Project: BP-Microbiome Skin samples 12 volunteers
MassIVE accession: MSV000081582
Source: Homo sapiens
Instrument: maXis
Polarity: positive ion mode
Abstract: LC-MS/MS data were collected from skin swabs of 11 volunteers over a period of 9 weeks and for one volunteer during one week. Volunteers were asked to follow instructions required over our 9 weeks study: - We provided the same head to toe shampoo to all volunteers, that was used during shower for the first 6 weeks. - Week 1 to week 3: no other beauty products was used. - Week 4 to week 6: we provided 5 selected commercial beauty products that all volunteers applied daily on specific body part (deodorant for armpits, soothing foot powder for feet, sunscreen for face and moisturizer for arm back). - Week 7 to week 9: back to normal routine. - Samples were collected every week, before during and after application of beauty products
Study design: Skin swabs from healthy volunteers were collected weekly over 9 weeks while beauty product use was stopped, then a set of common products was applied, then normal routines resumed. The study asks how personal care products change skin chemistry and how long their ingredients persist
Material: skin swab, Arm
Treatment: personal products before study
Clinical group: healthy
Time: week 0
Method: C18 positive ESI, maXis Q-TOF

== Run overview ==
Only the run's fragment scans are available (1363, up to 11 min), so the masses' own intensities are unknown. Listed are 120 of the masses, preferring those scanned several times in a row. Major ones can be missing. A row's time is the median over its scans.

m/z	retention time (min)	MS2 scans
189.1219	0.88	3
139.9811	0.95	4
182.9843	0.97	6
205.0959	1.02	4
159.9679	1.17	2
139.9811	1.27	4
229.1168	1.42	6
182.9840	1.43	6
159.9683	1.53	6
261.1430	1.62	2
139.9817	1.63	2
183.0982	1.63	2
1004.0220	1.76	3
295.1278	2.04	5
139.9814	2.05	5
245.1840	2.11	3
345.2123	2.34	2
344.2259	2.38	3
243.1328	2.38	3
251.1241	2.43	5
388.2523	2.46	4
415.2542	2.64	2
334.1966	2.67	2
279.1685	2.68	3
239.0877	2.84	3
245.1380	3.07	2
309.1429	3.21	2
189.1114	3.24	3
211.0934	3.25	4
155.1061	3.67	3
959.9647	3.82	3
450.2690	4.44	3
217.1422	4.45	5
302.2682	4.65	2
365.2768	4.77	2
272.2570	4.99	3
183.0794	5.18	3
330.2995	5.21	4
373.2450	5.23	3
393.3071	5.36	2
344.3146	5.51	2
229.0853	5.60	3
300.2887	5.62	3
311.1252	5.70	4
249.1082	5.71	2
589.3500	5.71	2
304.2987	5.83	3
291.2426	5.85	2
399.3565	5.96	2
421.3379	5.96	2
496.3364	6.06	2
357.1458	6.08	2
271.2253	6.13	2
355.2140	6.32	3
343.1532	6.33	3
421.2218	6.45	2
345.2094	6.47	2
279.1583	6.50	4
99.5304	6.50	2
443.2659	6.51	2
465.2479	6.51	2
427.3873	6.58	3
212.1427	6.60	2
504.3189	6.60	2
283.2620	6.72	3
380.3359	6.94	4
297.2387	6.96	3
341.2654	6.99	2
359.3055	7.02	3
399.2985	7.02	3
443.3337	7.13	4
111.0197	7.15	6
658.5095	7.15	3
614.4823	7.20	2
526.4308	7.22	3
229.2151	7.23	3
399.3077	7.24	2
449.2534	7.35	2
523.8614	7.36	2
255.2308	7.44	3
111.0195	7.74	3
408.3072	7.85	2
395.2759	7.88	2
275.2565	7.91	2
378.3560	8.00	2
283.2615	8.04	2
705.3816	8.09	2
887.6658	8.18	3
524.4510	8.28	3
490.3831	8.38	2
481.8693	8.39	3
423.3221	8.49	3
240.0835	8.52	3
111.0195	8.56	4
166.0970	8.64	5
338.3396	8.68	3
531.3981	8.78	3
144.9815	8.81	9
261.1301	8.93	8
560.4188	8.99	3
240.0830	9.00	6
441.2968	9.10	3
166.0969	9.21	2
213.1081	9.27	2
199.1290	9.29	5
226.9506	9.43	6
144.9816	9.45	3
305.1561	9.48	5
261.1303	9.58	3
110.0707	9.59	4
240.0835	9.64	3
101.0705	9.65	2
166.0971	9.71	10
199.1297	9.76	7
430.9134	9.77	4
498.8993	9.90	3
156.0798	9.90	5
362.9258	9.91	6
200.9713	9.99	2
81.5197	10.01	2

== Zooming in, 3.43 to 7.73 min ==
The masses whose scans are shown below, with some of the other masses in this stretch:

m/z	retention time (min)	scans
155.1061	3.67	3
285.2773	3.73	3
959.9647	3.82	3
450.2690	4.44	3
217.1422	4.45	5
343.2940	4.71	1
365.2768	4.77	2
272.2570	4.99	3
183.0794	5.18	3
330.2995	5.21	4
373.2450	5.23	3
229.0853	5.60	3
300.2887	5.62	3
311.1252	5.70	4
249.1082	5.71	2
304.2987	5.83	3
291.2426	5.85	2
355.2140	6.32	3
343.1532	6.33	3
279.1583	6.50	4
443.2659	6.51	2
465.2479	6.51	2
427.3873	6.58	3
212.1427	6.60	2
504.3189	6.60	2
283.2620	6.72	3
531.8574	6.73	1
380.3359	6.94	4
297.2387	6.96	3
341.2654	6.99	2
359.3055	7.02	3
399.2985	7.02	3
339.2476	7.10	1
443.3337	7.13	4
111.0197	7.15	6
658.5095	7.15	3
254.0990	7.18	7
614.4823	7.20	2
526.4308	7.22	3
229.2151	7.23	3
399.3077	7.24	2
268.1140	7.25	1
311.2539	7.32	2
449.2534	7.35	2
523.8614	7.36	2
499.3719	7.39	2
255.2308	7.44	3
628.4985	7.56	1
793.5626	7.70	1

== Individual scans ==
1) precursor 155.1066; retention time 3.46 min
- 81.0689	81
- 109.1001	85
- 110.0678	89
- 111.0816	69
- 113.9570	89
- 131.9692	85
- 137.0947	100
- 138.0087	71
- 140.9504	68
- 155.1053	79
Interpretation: Ion formula C9H15O2+; adduct and structure open.

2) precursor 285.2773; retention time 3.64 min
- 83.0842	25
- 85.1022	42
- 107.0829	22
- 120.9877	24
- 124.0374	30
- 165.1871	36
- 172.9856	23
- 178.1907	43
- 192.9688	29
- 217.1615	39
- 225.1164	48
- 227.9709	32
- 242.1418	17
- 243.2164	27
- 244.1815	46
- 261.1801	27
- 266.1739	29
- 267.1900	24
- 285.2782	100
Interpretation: Tentative composition C18H37O2+. This scan alone may not settle the call. Some main peaks are unassigned, so the spectrum may be mixed.

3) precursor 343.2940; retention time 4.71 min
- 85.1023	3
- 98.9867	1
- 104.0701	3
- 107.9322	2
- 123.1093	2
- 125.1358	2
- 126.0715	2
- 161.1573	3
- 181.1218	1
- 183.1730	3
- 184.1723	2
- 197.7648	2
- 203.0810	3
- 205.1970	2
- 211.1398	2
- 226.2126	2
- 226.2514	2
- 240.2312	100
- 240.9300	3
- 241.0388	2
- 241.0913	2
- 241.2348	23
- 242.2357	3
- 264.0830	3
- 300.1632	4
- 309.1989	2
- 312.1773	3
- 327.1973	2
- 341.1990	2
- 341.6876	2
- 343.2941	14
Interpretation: Ion formula C19H39N2O3+; adduct and structure open. (p = 0.93).
Peaks:
240.2312 = C15H30NO+
343.2941 = C19H39N2O3+ (precursor)

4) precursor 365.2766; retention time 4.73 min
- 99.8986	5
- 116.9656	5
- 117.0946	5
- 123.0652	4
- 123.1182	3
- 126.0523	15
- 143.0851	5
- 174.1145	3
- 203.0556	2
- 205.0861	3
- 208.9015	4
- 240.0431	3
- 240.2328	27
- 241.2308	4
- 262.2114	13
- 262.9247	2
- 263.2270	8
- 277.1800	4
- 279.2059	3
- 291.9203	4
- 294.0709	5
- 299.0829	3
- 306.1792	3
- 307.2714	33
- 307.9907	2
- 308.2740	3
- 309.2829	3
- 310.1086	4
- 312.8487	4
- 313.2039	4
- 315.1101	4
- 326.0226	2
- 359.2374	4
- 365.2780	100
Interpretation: [M+Na]+ of C19H38N2O3; a weak lead is Lauramidopropyl betaine, CCCCCCCCCCCC(=O)NCCC[N+](C)(C)CC(=O)[O-] or something close to it. (p = 0.62).
Peaks:
123.1182 = C9H15+
126.0523 = C4H9NNaO2+
143.0851 = C11H11+
240.2328 = C15H30NO+
262.2114 = C15H29NNaO+
365.2780 = C19H38N2NaO3+ (precursor)

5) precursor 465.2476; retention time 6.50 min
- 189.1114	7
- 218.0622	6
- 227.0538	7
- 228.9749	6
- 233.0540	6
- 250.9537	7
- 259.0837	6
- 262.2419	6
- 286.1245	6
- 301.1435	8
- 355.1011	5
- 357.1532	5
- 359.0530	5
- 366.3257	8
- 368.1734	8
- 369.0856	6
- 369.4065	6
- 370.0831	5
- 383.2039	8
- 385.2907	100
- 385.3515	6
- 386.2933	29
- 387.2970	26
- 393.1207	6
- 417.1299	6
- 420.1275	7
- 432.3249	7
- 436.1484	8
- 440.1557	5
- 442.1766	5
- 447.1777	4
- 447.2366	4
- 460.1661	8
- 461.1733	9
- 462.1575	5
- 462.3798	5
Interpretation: [M+Na]+ of C20H42O8S; a weak lead is CCCCCCCCCCCCOCCOCCOCCOCCOS(=O)(=O)O or something close to it. (p = 0.57). Class: Organic sulfuric acids and derivatives. This ion alone may not settle the call.
Peaks:
189.1114 = C9H17O4+
259.0837 = C8H19O7S+
301.1435 = C13H26NaO4S+
385.2907 = C20H42NaO5+ (SO3 lost)
447.2366 = C20H40NaO7S+ (H2O lost)

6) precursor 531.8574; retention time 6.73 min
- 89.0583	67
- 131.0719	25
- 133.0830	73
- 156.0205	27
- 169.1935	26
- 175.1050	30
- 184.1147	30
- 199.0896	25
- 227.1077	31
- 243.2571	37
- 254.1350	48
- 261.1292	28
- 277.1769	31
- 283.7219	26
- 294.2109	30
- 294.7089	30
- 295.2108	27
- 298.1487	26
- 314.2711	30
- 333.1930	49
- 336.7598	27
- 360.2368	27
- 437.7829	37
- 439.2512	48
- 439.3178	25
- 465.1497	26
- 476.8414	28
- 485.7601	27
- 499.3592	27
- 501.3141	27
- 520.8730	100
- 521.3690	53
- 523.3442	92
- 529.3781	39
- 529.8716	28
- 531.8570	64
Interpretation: Small ions: 169.1935 C12H25+, 89.0583 C4H9O2+. Often a marker: 89.0583 (polyethylene glycol unit); isomers are possible. Formula: undetermined. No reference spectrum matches.

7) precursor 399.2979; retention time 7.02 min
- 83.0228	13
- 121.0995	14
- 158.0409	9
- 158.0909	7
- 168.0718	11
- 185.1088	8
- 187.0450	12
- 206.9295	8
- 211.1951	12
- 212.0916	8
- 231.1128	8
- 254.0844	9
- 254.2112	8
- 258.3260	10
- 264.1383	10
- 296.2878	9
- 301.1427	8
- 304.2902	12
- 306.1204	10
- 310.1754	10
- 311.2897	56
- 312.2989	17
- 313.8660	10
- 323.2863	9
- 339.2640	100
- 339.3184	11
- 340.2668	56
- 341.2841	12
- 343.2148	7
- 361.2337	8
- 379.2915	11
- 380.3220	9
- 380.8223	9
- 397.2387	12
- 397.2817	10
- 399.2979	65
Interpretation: Losses from the precursor: HF to 379.2915. Small ions: 83.0228 C3H3N2O+. Formula: undetermined. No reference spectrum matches.

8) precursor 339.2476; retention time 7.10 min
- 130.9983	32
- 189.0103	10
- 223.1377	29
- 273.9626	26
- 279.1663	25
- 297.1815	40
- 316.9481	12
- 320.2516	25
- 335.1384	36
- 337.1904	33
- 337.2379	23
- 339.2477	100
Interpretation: Tentative composition C18H36NaO4+. This ion alone may not settle the call. Some main peaks are unassigned, so the spectrum may be mixed.

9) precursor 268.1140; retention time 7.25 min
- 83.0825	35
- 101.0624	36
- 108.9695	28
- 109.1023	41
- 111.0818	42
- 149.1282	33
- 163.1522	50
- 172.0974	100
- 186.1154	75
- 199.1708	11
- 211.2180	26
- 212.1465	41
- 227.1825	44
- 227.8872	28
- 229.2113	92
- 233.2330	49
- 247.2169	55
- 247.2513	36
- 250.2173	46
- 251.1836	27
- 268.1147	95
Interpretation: Small ions: 111.0818 C7H11O+, 109.1023 C8H13+. Formula: undetermined. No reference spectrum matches.

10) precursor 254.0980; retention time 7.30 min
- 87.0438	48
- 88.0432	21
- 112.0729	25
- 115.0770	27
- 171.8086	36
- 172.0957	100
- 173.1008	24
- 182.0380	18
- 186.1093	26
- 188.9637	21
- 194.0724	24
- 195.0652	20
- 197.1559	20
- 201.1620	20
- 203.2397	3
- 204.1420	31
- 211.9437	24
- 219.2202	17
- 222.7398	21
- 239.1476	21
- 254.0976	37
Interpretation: Tentative composition C10H17NNaO5+. This scan alone may not settle the call. Some main peaks are unassigned, so the spectrum may be mixed.

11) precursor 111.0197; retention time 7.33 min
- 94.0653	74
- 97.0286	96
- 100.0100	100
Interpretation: Tentative composition C2H8O3P+. This scan alone may not settle the call.

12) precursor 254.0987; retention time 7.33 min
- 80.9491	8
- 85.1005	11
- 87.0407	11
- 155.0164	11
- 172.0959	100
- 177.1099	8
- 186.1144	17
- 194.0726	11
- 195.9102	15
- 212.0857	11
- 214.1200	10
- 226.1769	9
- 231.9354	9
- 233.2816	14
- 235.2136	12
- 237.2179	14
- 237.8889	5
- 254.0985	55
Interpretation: Tentative composition C10H17NNaO5+. This scan alone may not settle the call.

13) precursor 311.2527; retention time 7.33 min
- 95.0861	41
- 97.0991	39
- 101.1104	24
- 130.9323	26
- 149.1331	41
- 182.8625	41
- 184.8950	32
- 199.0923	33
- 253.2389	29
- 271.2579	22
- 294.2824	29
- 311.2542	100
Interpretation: Ion formula C17H36NaO3+; adduct and structure open. This ion alone may not settle the call.

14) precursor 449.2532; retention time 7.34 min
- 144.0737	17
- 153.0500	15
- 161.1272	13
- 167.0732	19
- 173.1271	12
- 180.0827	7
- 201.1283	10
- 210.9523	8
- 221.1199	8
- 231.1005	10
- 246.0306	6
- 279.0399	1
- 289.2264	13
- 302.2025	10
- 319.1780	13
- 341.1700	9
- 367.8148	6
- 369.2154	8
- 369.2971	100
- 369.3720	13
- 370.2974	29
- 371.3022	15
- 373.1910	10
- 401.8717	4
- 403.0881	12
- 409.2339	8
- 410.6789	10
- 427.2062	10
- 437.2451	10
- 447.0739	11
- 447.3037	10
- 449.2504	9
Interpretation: Tentative composition C20H42NaO7S+. Some main peaks are unassigned, so the spectrum may be mixed.

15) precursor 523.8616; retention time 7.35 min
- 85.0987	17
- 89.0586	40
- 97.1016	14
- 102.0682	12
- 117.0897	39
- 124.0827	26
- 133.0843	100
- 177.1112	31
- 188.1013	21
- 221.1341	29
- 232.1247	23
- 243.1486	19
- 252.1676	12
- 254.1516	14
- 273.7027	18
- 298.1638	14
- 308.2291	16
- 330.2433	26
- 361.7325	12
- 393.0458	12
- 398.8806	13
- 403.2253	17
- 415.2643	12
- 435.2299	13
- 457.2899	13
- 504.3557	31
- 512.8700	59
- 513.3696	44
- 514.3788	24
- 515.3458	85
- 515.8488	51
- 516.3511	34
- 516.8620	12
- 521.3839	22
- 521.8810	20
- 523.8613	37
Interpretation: Small ions: 97.1016 C7H13+, 89.0586 C4H9O2+. Often a marker: 89.0586 (polyethylene glycol unit); isomers are possible. Formula: undetermined. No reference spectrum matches.

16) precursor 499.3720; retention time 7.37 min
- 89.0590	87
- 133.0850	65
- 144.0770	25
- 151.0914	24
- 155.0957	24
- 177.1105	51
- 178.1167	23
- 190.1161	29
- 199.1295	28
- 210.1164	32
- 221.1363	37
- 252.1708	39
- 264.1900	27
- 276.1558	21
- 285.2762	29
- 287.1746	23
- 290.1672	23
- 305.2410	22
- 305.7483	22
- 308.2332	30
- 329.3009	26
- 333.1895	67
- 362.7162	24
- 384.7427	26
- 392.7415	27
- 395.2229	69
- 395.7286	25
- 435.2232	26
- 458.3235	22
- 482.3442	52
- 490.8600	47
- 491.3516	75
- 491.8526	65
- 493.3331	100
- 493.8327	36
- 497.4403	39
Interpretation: Losses from the precursor: NH3 to 482.3442. Small ions: 89.0590 C4H9O2+. Often a marker: 89.0590 (polyethylene glycol unit); isomers are possible. Formula: undetermined. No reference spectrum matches.

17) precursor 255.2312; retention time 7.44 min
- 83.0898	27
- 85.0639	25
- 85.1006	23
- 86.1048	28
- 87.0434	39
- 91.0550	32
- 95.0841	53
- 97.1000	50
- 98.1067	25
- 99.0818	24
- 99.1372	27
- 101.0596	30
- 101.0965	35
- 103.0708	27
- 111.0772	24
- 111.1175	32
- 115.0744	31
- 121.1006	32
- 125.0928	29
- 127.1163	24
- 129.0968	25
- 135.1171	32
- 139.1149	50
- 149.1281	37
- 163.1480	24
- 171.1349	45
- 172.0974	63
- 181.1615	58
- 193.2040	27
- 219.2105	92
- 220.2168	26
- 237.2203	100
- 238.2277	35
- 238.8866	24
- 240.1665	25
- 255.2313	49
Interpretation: Ion formula C16H31O2+; adduct and structure open.

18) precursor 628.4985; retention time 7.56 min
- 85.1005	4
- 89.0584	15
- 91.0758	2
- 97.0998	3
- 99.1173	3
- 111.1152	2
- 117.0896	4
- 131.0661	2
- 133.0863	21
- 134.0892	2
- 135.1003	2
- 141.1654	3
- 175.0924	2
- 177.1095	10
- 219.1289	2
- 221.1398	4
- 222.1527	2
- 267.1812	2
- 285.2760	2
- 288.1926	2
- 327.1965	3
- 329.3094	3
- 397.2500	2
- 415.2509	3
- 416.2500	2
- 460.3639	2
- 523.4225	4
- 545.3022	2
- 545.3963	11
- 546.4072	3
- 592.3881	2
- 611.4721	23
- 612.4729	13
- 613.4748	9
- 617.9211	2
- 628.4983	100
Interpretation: Ion formula C32H70NO10+; adduct and structure open. (p = 0.98). Class: Organooxygen compounds.
Peaks:
85.1005 = C6H13+
89.0584 = C4H9O2+
91.0758 = C4H11O2+
97.0998 = C7H13+
99.1173 = C7H15+
117.0896 = C6H13O2+
133.0863 = C6H13O3+
135.1003 = C6H15O3+
221.1398 = C10H21O5+
267.1812 = C12H27O6+
285.2760 = C18H37O2+
415.2509 = C18H39O10+
416.2500 = C17H38NO10+
611.4721 = C32H67O10+ (NH3 lost)
612.4729 = C31H66NO10+ (CH4 lost)
628.4983 = C32H70NO10+ (precursor)

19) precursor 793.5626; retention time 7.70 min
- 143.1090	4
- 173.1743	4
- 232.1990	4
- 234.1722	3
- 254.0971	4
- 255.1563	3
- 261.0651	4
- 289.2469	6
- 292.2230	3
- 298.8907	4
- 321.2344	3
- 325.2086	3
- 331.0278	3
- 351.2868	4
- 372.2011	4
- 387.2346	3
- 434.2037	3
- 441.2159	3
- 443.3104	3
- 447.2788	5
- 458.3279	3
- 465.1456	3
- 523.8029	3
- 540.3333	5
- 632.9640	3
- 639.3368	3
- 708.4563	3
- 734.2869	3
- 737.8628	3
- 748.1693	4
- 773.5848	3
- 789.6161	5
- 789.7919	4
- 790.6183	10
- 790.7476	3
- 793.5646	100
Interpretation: Tentative composition C40H82NaO13+. This ion alone may not settle the call.

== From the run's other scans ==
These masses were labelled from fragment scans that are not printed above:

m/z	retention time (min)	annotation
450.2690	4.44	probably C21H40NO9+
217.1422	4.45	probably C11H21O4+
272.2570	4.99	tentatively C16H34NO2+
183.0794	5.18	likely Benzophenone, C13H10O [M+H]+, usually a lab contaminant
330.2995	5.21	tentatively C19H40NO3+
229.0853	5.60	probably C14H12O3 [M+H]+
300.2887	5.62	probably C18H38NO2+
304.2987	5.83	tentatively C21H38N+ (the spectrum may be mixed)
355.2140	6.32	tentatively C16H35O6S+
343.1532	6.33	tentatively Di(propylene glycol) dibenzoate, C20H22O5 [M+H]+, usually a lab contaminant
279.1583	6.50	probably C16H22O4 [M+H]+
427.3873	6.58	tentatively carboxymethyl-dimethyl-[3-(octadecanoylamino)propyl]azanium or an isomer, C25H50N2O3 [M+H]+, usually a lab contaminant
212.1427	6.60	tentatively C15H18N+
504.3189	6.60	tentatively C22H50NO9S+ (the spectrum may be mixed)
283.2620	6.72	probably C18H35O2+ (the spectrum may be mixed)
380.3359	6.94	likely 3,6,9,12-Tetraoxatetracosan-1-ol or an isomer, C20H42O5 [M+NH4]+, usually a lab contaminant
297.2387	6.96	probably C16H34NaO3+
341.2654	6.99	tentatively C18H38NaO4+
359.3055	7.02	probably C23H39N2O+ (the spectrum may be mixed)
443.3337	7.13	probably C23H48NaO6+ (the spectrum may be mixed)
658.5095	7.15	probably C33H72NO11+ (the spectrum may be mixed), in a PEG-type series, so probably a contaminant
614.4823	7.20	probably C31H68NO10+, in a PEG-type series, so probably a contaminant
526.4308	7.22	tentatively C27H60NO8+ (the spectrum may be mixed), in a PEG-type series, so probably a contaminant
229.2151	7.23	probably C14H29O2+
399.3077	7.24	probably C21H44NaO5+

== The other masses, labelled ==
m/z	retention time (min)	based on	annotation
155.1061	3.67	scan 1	probably C9H15O2+
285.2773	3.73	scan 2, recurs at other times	tentatively C18H37O2+ (the spectrum may be mixed) (perhaps background, or a peak's tail)
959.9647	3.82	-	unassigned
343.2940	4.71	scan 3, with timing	probably [M+H]+ of the molecule that gives 365.2768 (tentatively Lauramidopropyl betaine or an isomer), usually a lab contaminant
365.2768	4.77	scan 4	tentatively Lauramidopropyl betaine or an isomer, C19H38N2O3 [M+Na]+, usually a lab contaminant
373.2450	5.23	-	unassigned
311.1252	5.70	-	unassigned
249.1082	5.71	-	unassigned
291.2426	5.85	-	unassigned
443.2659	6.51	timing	probably [M+H]+ of the molecule that gives 465.2479 (tentatively CCCCCCCCCCCCOCCOCCOCCOCCOS(=O)(=O)O or an isomer), usually a lab contaminant
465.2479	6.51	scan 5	tentatively CCCCCCCCCCCCOCCOCCOCCOCCOS(=O)(=O)O or an isomer, C20H42O8S [M+Na]+, usually a lab contaminant
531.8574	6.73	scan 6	unassigned
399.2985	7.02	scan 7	unassigned
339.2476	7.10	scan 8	tentatively C18H36NaO4+ (the spectrum may be mixed)
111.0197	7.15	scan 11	tentatively C2H8O3P+
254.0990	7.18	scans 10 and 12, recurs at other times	tentatively C10H17NNaO5+ (the spectrum may be mixed) (perhaps background, or a peak's tail)
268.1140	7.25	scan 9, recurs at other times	unassigned (perhaps background, or a peak's tail)
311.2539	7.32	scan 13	probably C17H36NaO3+
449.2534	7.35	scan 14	tentatively C20H42NaO7S+ (the spectrum may be mixed)
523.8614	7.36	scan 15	unassigned
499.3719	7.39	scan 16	unassigned
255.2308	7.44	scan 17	probably C16H31O2+
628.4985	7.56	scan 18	C32H70NO10+
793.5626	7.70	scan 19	tentatively C40H82NaO13+

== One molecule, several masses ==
- At 4.77 min, 2 masses probably come from one molecule, tentatively Lauramidopropyl betaine or an isomer (C19H38N2O3), usually a lab contaminant: 365.2768 [M+Na]+ and 343.2940 [M+H]+.
- At 6.51 min, 2 masses probably come from one molecule, tentatively CCCCCCCCCCCCOCCOCCOCCOCCOS(=O)(=O)O or an isomer (C20H42O8S), usually a lab contaminant: 465.2479 [M+Na]+ and 443.2659 [M+H]+.